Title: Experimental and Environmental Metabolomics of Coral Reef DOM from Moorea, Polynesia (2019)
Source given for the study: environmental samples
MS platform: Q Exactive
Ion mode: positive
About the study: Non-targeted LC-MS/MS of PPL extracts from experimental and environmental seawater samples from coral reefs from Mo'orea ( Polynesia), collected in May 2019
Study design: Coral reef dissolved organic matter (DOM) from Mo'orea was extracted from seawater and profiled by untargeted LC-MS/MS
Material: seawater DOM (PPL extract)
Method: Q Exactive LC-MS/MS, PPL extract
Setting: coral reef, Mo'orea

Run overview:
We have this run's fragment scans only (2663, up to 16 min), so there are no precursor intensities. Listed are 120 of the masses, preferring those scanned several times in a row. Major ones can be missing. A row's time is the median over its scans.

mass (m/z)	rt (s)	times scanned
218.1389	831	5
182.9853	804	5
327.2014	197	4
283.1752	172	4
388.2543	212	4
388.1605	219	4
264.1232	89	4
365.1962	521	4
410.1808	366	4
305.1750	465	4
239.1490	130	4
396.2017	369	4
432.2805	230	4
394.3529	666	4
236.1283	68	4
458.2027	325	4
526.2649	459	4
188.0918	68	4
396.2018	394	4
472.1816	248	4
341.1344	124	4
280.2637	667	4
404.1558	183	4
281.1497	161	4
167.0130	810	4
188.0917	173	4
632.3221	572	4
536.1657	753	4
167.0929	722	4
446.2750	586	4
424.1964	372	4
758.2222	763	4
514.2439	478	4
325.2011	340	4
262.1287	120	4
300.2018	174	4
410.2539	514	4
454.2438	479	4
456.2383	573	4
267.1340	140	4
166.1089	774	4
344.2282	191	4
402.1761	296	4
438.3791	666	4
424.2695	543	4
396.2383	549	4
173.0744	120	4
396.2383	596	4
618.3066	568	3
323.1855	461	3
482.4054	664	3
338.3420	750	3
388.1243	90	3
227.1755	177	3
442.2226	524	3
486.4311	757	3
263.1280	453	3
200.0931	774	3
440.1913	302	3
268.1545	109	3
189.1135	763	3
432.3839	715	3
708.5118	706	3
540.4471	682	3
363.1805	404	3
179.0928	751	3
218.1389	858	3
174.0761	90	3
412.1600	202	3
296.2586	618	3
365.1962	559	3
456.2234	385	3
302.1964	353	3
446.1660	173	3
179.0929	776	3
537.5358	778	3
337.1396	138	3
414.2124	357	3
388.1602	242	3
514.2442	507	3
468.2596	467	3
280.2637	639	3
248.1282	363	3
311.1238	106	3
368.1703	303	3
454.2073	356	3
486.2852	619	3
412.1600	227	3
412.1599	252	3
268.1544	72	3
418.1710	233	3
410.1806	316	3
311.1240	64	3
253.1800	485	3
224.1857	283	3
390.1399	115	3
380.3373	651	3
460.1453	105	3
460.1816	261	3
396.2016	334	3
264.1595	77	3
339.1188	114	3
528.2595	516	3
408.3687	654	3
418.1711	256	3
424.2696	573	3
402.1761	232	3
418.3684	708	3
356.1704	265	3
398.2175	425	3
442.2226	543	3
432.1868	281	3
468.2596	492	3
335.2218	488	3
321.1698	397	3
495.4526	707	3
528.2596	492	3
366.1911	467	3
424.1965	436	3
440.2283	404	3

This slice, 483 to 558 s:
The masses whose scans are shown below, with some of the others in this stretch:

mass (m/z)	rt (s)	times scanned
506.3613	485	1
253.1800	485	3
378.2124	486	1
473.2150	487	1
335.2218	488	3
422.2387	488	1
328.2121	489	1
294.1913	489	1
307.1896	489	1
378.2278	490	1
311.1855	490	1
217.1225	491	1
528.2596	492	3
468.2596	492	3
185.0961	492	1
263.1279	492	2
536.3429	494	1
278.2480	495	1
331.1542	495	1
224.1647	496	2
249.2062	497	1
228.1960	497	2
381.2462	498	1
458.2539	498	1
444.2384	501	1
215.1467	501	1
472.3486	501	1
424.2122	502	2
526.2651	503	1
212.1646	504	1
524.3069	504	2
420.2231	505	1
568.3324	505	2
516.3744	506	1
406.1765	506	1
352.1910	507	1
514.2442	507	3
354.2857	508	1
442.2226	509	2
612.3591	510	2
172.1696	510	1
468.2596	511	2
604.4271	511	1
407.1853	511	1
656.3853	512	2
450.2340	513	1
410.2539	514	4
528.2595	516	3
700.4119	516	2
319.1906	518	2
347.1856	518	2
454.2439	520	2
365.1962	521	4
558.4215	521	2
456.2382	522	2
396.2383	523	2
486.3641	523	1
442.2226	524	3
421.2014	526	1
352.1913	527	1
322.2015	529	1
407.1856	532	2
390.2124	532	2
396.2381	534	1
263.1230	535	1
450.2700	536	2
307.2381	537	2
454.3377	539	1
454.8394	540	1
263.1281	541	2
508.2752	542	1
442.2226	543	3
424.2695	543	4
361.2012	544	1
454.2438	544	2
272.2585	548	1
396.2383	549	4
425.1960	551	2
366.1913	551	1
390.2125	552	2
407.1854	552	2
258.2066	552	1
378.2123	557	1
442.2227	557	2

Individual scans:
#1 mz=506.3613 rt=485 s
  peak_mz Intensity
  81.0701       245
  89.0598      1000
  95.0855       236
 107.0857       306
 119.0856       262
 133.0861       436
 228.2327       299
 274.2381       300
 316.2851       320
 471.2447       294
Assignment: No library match. Ranked ion formulas (unconfirmed): C26H53NO6P+ 0.65. Top candidate: [M+H]+ of C26H52NO6P. If C26H53NO6P+: assigned ions: 316.2851 C18H38NO3+, 274.2381 C15H32NO3+, 228.2327 C14H30NO+, 119.0856 C9H11+, 107.0857 C8H11+, 95.0855 C7H11+, 81.0701 C6H9+.

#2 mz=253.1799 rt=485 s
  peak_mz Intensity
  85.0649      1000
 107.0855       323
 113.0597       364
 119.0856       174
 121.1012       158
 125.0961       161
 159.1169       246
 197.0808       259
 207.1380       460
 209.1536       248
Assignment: The ion is C15H25O3+.
Annotated peaks:
  85.0649 = C5H9O+
  107.0855 = C8H11+
  113.0597 = C6H9O2+
  119.0856 = C9H11+
  121.1012 = C9H13+
  125.0961 = C8H13O+
  159.1169 = C12H15+
  207.1380 = C13H19O2+ (C2H6O lost)
  209.1536 = C13H21O2+ (C2H4O lost)

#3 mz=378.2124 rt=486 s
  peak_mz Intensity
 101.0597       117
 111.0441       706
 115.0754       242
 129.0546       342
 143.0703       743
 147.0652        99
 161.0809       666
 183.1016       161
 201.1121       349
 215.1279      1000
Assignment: Likely formula C17H28O8 ([M+NH4]+, ion C17H32NO8+). Class: Carboxylic acids and derivatives.
Ranked candidates for C17H28O8 [M+NH4]+:
  COC(=O)CCCCC(=O)OCCCCOC(=O)CCCCC(=O)O (in silico): 0.07
  O=C(O)CCCCCC(=O)OCCCCOC(=O)CCCCC(=O)O (in silico): 0.04
  not listed: 0.89
Annotated peaks:
  101.0597 = C5H9O2+
  111.0441 = C6H7O2+
  115.0754 = C6H11O2+
  129.0546 = C6H9O3+
  143.0703 = C7H11O3+
  147.0652 = C6H11O4+
  161.0809 = C7H13O4+
  183.1016 = C10H15O3+
  201.1121 = C10H17O4+
  215.1279 = C11H19O4+

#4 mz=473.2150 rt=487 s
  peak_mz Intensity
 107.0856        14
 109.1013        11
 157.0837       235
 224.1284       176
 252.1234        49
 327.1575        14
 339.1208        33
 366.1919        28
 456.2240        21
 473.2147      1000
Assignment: Likely formula C24H34O8 ([M+Na]+, ion C24H34NaO8+). Another ion of the same compound would help confirm this.
Annotated peaks:
  107.0856 = C8H11+
  109.1013 = C8H13+
  157.0837 = C6H14NaO3+
  327.1575 = C18H24NaO4+
  339.1208 = C18H20NaO5+
  473.2147 = C24H34NaO8+ precursor

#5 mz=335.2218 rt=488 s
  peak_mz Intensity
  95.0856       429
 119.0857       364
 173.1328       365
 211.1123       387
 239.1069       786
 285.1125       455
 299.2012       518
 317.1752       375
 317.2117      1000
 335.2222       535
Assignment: The ion is C20H31O4+.
Annotated peaks:
  95.0856 = C7H11+
  119.0857 = C9H11+
  173.1328 = C13H17+
  299.2012 = C20H27O2+ (2 H2O lost)
  317.2117 = C20H29O3+ (H2O lost)
  335.2222 = C20H31O4+ precursor

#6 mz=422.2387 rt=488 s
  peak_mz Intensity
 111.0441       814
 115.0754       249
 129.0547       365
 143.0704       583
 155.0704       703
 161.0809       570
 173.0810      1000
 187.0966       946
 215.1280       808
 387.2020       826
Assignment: Likely formula C19H32O9 ([M+NH4]+, ion C19H36NO9+).
Annotated peaks:
  111.0441 = C6H7O2+
  115.0754 = C6H11O2+
  129.0547 = C6H9O3+
  143.0704 = C7H11O3+
  155.0704 = C8H11O3+
  161.0809 = C7H13O4+
  173.0810 = C8H13O4+
  187.0966 = C9H15O4+
  215.1280 = C11H19O4+
  387.2020 = C19H31O8+ (H2O + NH3 lost)

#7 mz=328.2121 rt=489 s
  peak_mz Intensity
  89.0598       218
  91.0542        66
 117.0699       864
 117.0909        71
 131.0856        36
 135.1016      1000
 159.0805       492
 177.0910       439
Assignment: The ion is C17H30NO5+.
Annotated peaks:
  91.0542 = C7H7+
  117.0699 = C9H9+
  117.0909 = C6H13O2+
  135.1016 = C6H15O3+
  159.0805 = C11H11O+
  177.0910 = C11H13O2+

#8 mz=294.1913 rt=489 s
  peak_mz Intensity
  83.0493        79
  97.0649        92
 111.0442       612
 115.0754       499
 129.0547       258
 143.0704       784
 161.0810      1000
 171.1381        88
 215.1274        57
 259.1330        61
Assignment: Likely formula C13H24O6 ([M+NH4]+, ion C13H28NO6+).
Annotated peaks:
  83.0493 = C5H7O+
  97.0649 = C6H9O+
  111.0442 = C6H7O2+
  115.0754 = C6H11O2+
  129.0547 = C6H9O3+
  143.0704 = C7H11O3+
  161.0810 = C7H13O4+
  171.1381 = C10H19O2+
  215.1274 = C11H19O4+

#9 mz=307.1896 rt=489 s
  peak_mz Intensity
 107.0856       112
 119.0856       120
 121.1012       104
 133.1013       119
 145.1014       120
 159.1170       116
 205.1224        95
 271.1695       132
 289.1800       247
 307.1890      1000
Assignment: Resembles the [M+H]+ spectrum of parthenolide (C=C1C(=O)OC2C1CCC(C)=CCCC1(C)OC21, m/z 249.1485); the precursor differs by +C3H6O. Ion C18H27O4+, neutral C18H26O4. The scaffold is a hypothesis.
Annotated peaks:
  107.0856 = C8H11+
  119.0856 = C9H11+
  121.1012 = C9H13+
  133.1013 = C10H13+
  145.1014 = C11H13+
  159.1170 = C12H15+
  205.1224 = C13H17O2+
  271.1695 = C18H23O2+ (2 H2O lost)
  289.1800 = C18H25O3+ (H2O lost)
  307.1890 = C18H27O4+ precursor

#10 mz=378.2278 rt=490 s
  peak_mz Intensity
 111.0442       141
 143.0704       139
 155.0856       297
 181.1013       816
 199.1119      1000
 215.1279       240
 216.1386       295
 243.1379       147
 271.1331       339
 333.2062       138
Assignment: The ion is C21H32NO5+.
Annotated peaks:
  111.0442 = C6H7O2+
  143.0704 = C7H11O3+
  155.0856 = C12H11+
  181.1013 = C14H13+
  199.1119 = C14H15O+
  215.1279 = C11H19O4+
  216.1386 = C14H18NO+
  243.1379 = C16H19O2+
  333.2062 = C20H29O4+ (CH3NO lost)

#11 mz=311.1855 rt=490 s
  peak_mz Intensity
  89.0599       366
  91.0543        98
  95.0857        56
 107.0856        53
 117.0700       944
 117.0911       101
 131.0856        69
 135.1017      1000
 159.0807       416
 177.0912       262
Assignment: The ion is C17H27O5+.
Annotated peaks:
  91.0543 = C7H7+
  95.0857 = C7H11+
  107.0856 = C8H11+
  117.0700 = C9H9+
  117.0911 = C6H13O2+
  131.0856 = C10H11+
  135.1017 = C6H15O3+
  159.0807 = C11H11O+
  177.0912 = C11H13O2+

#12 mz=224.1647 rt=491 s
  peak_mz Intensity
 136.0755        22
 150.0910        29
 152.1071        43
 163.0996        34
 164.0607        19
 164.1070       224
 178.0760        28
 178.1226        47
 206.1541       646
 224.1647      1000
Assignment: The ion is C13H22NO2+.
Annotated peaks:
  150.0910 = C9H12NO+ (C4H10O lost)
  152.1071 = C9H14NO+ (C4H8O lost)
  164.1070 = C10H14NO+ (C3H8O lost)
  178.1226 = C11H16NO+ (C2H6O lost)
  206.1541 = C13H20NO+ (H2O lost)
  224.1647 = C13H22NO2+ precursor

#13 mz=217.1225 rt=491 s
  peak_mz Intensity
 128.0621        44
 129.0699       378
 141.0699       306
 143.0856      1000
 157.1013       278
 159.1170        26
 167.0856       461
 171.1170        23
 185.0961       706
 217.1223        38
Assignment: The ion is C14H17O2+.
Annotated peaks:
  129.0699 = C10H9+ (C4H8O2 lost)
  141.0699 = C11H9+ (C3H8O2 lost)
  143.0856 = C11H11+ (C3H6O2 lost)
  157.1013 = C12H13+ (C2H4O2 lost)
  167.0856 = C13H11+
  185.0961 = C13H13O+ (CH4O lost)
  217.1223 = C14H17O2+ precursor

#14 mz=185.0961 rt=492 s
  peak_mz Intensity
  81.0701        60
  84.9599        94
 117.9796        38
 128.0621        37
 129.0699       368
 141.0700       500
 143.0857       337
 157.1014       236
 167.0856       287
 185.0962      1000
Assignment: The ion is C13H13O+.
Annotated peaks:
  81.0701 = C6H9+
  129.0699 = C10H9+ (C3H4O lost)
  141.0700 = C11H9+ (C2H4O lost)
  143.0857 = C11H11+ (C2H2O lost)
  157.1014 = C12H13+ (CO lost)
  167.0856 = C13H11+ (H2O lost)
  185.0962 = C13H13O+ precursor

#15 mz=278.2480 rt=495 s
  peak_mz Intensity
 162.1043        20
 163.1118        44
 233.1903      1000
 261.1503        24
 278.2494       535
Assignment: The ion is C18H32NO+. Class: Benzene and substituted derivatives.
Annotated peaks:
  163.1118 = C11H15O+
  233.1903 = C16H25O+ (C2H7N lost)
  278.2494 = C18H32NO+ precursor

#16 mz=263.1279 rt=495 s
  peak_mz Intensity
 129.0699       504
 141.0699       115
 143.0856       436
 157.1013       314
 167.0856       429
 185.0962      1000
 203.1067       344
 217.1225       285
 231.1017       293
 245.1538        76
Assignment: The ion is C15H19O4+.
Annotated peaks:
  129.0699 = C10H9+
  141.0699 = C11H9+
  143.0856 = C11H11+
  157.1013 = C12H13+
  167.0856 = C13H11+
  185.0962 = C13H13O+ (C2H6O3 lost)
  203.1067 = C13H15O2+ (C2H4O2 lost)
  217.1225 = C14H17O2+ (CH2O2 lost)
  231.1017 = C14H15O3+ (CH4O lost)

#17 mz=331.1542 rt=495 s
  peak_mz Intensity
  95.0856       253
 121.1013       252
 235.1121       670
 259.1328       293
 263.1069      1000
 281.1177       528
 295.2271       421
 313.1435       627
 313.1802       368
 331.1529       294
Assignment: The ion is C19H23O5+.
Annotated peaks:
  95.0856 = C7H11+
  121.1013 = C9H13+
  235.1121 = C17H15O+
  259.1328 = C16H19O3+ (C3H4O2 lost)
  263.1069 = C18H15O2+
  281.1177 = C18H17O3+
  313.1435 = C19H21O4+ (H2O lost)
  331.1529 = C19H23O5+ precursor

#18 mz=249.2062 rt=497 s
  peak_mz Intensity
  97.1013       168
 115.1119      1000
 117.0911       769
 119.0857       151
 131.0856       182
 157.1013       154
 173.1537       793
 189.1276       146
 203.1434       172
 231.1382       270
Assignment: Likely formula C13H28O4 ([M+H]+, ion C13H29O4+). Class: Organooxygen compounds.
Annotated peaks:
  97.1013 = C7H13+
  115.1119 = C7H15O+
  117.0911 = C6H13O2+
  119.0857 = C9H11+
  173.1537 = C10H21O2+ (C3H8O2 lost)

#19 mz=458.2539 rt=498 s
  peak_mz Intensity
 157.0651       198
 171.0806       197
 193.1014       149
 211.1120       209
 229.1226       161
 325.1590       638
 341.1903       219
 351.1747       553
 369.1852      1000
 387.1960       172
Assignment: Likely formula C26H32O6 ([M+NH4]+, ion C26H36NO6+).
Annotated peaks:
  157.0651 = C11H9O+
  171.0806 = C12H11O+
  193.1014 = C15H13+
  211.1120 = C15H15O+
  229.1226 = C15H17O2+
  325.1590 = C24H21O+
  341.1903 = C25H25O+
  369.1852 = C26H25O2+
  387.1960 = C26H27O3+

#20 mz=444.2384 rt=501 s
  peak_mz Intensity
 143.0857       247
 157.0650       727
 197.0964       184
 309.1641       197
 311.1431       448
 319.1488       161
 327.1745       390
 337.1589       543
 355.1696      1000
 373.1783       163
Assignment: Likely formula C25H30O6 ([M+NH4]+, ion C25H34NO6+).
Annotated peaks:
  143.0857 = C11H11+
  157.0650 = C11H9O+
  197.0964 = C14H13O+
  309.1641 = C24H21+
  311.1431 = C23H19O+
  327.1745 = C24H23O+
  355.1696 = C25H23O2+

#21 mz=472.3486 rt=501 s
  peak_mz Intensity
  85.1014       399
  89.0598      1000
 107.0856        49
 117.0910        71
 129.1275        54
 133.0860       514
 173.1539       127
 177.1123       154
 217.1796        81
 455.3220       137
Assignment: [M+NH4]+ of C22H46O9; best candidate, uncertain: CCCCCCOCCOCCOCCOCCOCCOCCOCCOCCO. Class: Organooxygen compounds.
Ranked candidates for C22H46O9 [M+NH4]+:
  CCCCCCOCCOCCOCCOCCOCCOCCOCCOCCO: 0.56
  CCC(C)CCOCCOCCOCCOCCOCCOCCOCCOCCO: 0.08
  not listed: 0.36
Annotated peaks:
  85.1014 = C6H13+
  89.0598 = C4H9O2+
  107.0856 = C8H11+
  117.0910 = C6H13O2+
  129.1275 = C8H17O+
  133.0860 = C6H13O3+
  173.1539 = C10H21O2+
  177.1123 = C8H17O4+
  217.1796 = C12H25O3+
  455.3220 = C22H47O9+ (NH3 lost)

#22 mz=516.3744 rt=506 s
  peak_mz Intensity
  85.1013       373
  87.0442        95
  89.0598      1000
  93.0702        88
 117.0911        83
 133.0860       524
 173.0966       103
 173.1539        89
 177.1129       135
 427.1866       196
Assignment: Tentative composition C24H54NO10+.
Ranked candidates for C24H50O10 [M+NH4]+:
  CCCCCCOCCOCCOCCOCCOCCOCCOCCOCCOCCO: 0.23
  CCC(C)CCOCCOCCOCCOCCOCCOCCOCCOCCOCCO (in silico): 0.03
  not listed: 0.74
Annotated peaks:
  85.1013 = C6H13+
  87.0442 = C4H7O2+
  89.0598 = C4H9O2+
  93.0702 = C7H9+
  117.0911 = C6H13O2+
  133.0860 = C6H13O3+
  173.0966 = C12H13O+
  173.1539 = C10H21O2+
  177.1129 = C8H17O4+

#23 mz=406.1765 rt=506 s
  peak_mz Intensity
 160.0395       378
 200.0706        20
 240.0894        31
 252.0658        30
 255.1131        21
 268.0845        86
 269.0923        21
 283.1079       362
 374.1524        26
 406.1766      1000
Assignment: Likely formula C23H23N3O4 ([M+H]+, ion C23H24N3O4+).
Annotated peaks:
  160.0395 = C9H6NO2+
  200.0706 = C12H10NO2+
  252.0658 = C15H10NO3+
  255.1131 = C15H15N2O2+
  268.0845 = C15H12N2O3+•
  269.0923 = C15H13N2O3+
  283.1079 = C16H15N2O3+
  406.1766 = C23H24N3O4+ precursor

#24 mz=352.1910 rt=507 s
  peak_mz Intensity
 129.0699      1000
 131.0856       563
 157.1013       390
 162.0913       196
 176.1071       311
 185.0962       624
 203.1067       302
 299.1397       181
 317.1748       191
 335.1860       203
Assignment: The ion is C22H26NO3+.
Annotated peaks:
  129.0699 = C10H9+
  131.0856 = C10H11+
  157.1013 = C12H13+
  162.0913 = C10H12NO+
  176.1071 = C11H14NO+
  185.0962 = C13H13O+
  203.1067 = C13H15O2+

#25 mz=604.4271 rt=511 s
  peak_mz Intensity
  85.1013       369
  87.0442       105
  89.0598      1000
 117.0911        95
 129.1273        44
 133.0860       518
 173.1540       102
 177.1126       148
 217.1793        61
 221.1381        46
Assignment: Likely formula C28H58O12 ([M+NH4]+, ion C28H62NO12+). Class: Organooxygen compounds.
Ranked candidates for C28H58O12 [M+NH4]+:
  CCCCCCOCCOCCOCCOCCOCCOCCOCCOCCOCCOCCOCCO: 0.49
  CCC(C)CCOCCOCCOCCOCCOCCOCCOCCOCCOCCOCCOCCO (in silico): 0.04
  not listed: 0.47
Annotated peaks:
  85.1013 = C6H13+
  87.0442 = C4H7O2+
  89.0598 = C4H9O2+
  117.0911 = C6H13O2+
  129.1273 = C8H17O+
  133.0860 = C6H13O3+
  173.1540 = C10H21O2+
  177.1126 = C8H17O4+
  217.1793 = C12H25O3+
  221.1381 = C10H21O5+

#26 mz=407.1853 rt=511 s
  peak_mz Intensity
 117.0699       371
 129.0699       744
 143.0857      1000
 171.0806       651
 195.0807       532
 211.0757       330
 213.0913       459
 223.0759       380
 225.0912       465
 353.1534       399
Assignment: The ion is C25H27O5+.
Annotated peaks:
  117.0699 = C9H9+
  129.0699 = C10H9+
  143.0857 = C11H11+
  171.0806 = C12H11O+
  195.0807 = C14H11O+
  211.0757 = C14H11O2+
  213.0913 = C14H13O2+
  223.0759 = C15H11O2+
  225.0912 = C15H13O2+
  353.1534 = C25H21O2+ (3 H2O lost)

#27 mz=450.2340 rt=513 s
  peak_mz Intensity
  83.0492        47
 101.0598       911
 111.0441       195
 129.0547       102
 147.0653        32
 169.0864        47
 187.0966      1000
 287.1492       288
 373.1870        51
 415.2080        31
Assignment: Likely formula C20H32O10 ([M+NH4]+, ion C20H36NO10+). Class: Carboxylic acids and derivatives.
Annotated peaks:
  83.0492 = C5H7O+
  101.0598 = C5H9O2+
  111.0441 = C6H7O2+
  129.0547 = C6H9O3+
  169.0864 = C9H13O3+
  187.0966 = C9H15O4+
  287.1492 = C14H23O6+
  373.1870 = C18H29O8+ (C2H7NO2 lost)

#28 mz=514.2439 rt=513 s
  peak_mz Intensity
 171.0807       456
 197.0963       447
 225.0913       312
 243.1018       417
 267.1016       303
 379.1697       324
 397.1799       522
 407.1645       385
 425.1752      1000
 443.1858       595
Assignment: Likely formula C28H32O8 ([M+NH4]+, ion C28H36NO8+).
Annotated peaks:
  171.0807 = C12H11O+
  197.0963 = C14H13O+
  225.0913 = C15H13O2+
  243.1018 = C15H15O3+
  267.1016 = C17H15O3+
  379.1697 = C27H23O2+
  397.1799 = C27H25O3+
  425.1752 = C28H25O4+
  443.1858 = C28H27O5+

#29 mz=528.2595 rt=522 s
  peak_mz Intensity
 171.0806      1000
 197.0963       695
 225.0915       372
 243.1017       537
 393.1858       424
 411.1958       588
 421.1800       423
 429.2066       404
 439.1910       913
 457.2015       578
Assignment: Likely formula C29H34O8 ([M+NH4]+, ion C29H38NO8+).
Annotated peaks:
  171.0806 = C12H11O+
  197.0963 = C14H13O+
  225.0915 = C15H13O2+
  243.1017 = C15H15O3+
  393.1858 = C28H25O2+
  411.1958 = C28H27O3+
  429.2066 = C28H29O4+
  439.1910 = C29H27O4+
  457.2015 = C29H29O5+

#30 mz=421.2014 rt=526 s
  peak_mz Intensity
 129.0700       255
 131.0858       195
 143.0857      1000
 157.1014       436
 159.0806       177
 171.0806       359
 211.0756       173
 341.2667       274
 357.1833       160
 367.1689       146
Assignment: Tentative composition C26H29O5+.
Annotated peaks:
  129.0700 = C10H9+
  131.0858 = C10H11+
  143.0857 = C11H11+
  157.1014 = C12H13+
  159.0806 = C11H11O+
  171.0806 = C12H11O+
  211.0756 = C14H11O2+
  367.1689 = C26H23O2+ (3 H2O lost)

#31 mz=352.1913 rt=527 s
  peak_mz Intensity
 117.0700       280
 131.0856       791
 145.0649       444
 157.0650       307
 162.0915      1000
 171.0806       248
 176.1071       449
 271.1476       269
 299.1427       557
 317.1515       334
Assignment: The ion is C22H26NO3+.
Annotated peaks:
  117.0700 = C9H9+
  131.0856 = C10H11+
  145.0649 = C10H9O+
  157.0650 = C11H9O+
  162.0915 = C10H12NO+
  171.0806 = C12H11O+
  176.1071 = C11H14NO+
  271.1476 = C21H19+
  299.1427 = C22H19O+ (2 H2O + NH3 lost)

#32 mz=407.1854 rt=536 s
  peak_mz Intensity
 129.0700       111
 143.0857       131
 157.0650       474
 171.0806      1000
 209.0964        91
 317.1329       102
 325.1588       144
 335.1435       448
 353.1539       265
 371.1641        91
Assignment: The ion is C25H27O5+.
Annotated peaks:
  129.0700 = C10H9+
  143.0857 = C11H11+
  157.0650 = C11H9O+
  171.0806 = C12H11O+
  209.0964 = C15H13O+
  317.1329 = C25H17+
  325.1588 = C24H21O+
  335.1435 = C25H19O+
  353.1539 = C25H21O2+ (3 H2O lost)
  371.1641 = C25H23O3+ (2 H2O lost)

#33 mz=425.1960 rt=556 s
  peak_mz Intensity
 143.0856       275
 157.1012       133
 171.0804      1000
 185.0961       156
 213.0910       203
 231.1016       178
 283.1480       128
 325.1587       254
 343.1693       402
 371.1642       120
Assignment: The ion is C25H29O6+.
Annotated peaks:
  143.0856 = C11H11+
  157.1012 = C12H13+
  171.0804 = C12H11O+
  185.0961 = C13H13O+
  213.0910 = C14H13O2+
  231.1016 = C14H15O3+
  283.1480 = C22H19+
  325.1587 = C24H21O+
  343.1693 = C24H23O2+
  371.1642 = C25H23O3+ (3 H2O lost)

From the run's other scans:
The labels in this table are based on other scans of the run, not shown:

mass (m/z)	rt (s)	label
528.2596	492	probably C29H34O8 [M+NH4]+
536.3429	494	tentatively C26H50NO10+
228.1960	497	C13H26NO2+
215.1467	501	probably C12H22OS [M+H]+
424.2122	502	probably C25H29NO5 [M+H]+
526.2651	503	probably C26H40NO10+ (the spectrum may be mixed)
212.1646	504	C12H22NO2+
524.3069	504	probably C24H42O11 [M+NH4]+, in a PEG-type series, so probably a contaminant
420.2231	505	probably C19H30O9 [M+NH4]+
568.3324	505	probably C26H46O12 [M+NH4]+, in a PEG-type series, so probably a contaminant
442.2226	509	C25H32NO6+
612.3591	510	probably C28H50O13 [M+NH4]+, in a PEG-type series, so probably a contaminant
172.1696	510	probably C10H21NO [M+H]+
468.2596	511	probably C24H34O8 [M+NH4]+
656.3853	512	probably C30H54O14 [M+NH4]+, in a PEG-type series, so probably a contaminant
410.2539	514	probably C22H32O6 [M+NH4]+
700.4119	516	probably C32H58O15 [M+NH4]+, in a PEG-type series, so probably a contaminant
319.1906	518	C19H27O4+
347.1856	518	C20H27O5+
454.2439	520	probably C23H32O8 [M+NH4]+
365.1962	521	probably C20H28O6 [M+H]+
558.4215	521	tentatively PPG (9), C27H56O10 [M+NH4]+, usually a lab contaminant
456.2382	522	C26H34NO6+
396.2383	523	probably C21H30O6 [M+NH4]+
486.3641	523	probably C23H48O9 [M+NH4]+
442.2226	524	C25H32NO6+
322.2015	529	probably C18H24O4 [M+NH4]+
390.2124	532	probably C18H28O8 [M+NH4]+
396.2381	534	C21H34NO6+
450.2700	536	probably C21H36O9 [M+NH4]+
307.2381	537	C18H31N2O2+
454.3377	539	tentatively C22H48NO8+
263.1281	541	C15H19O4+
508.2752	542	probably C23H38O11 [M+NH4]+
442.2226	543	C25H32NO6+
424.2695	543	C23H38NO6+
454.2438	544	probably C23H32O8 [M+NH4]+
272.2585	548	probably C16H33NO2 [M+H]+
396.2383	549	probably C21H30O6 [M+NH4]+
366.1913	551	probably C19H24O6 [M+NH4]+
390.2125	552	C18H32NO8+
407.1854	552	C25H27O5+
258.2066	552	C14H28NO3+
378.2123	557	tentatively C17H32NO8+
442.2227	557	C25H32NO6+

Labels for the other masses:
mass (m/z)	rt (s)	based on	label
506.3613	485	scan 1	no label
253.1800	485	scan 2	C15H25O3+
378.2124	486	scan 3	probably C17H28O8 [M+NH4]+
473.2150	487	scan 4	probably C24H34O8 [M+Na]+
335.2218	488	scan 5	C20H31O4+
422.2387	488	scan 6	probably C19H32O9 [M+NH4]+
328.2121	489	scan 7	C17H30NO5+
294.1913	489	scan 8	probably C13H24O6 [M+NH4]+
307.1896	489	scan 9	probably C18H26O4 [M+H]+
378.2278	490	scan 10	C21H32NO5+
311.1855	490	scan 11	C17H27O5+
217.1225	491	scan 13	C14H17O2+
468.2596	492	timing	probably [M+NH4]+ of the molecule that gives 473.2150 (C24H34O8)
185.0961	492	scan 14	C13H13O+
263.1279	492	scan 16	C15H19O4+
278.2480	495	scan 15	C18H32NO+
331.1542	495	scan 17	C19H23O5+
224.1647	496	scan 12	C13H22NO2+
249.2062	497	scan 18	probably C13H28O4 [M+H]+
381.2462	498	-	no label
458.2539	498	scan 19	probably C26H32O6 [M+NH4]+
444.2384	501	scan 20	probably C25H30O6 [M+NH4]+
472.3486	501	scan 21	tentatively CCCCCCOCCOCCOCCOCCOCCOCCOCCOCCO, C22H46O9 [M+NH4]+, usually a lab contaminant
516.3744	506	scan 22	tentatively C24H54NO10+
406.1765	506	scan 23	probably C23H23N3O4 [M+H]+
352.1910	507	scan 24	C22H26NO3+
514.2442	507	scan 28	probably C28H32O8 [M+NH4]+
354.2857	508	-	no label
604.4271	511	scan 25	probably C28H58O12 [M+NH4]+
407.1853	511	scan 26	C25H27O5+
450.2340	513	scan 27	probably C20H32O10 [M+NH4]+
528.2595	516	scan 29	probably C29H34O8 [M+NH4]+
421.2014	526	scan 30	tentatively C26H29O5+
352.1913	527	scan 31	C22H26NO3+
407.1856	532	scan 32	C25H27O5+
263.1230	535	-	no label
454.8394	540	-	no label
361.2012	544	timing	probably [M+H-H2O]+ of the molecule that gives 396.2383 (C21H30O6)
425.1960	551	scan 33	C25H29O6+

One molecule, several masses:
- At 487 s, 2 masses probably come from one molecule, C24H34O8: 473.2150 [M+Na]+ and 468.2596 [M+NH4]+.
- At 549 s, 2 masses probably come from one molecule, C21H30O6: 396.2383 [M+NH4]+ and 361.2012 [M+H-H2O]+.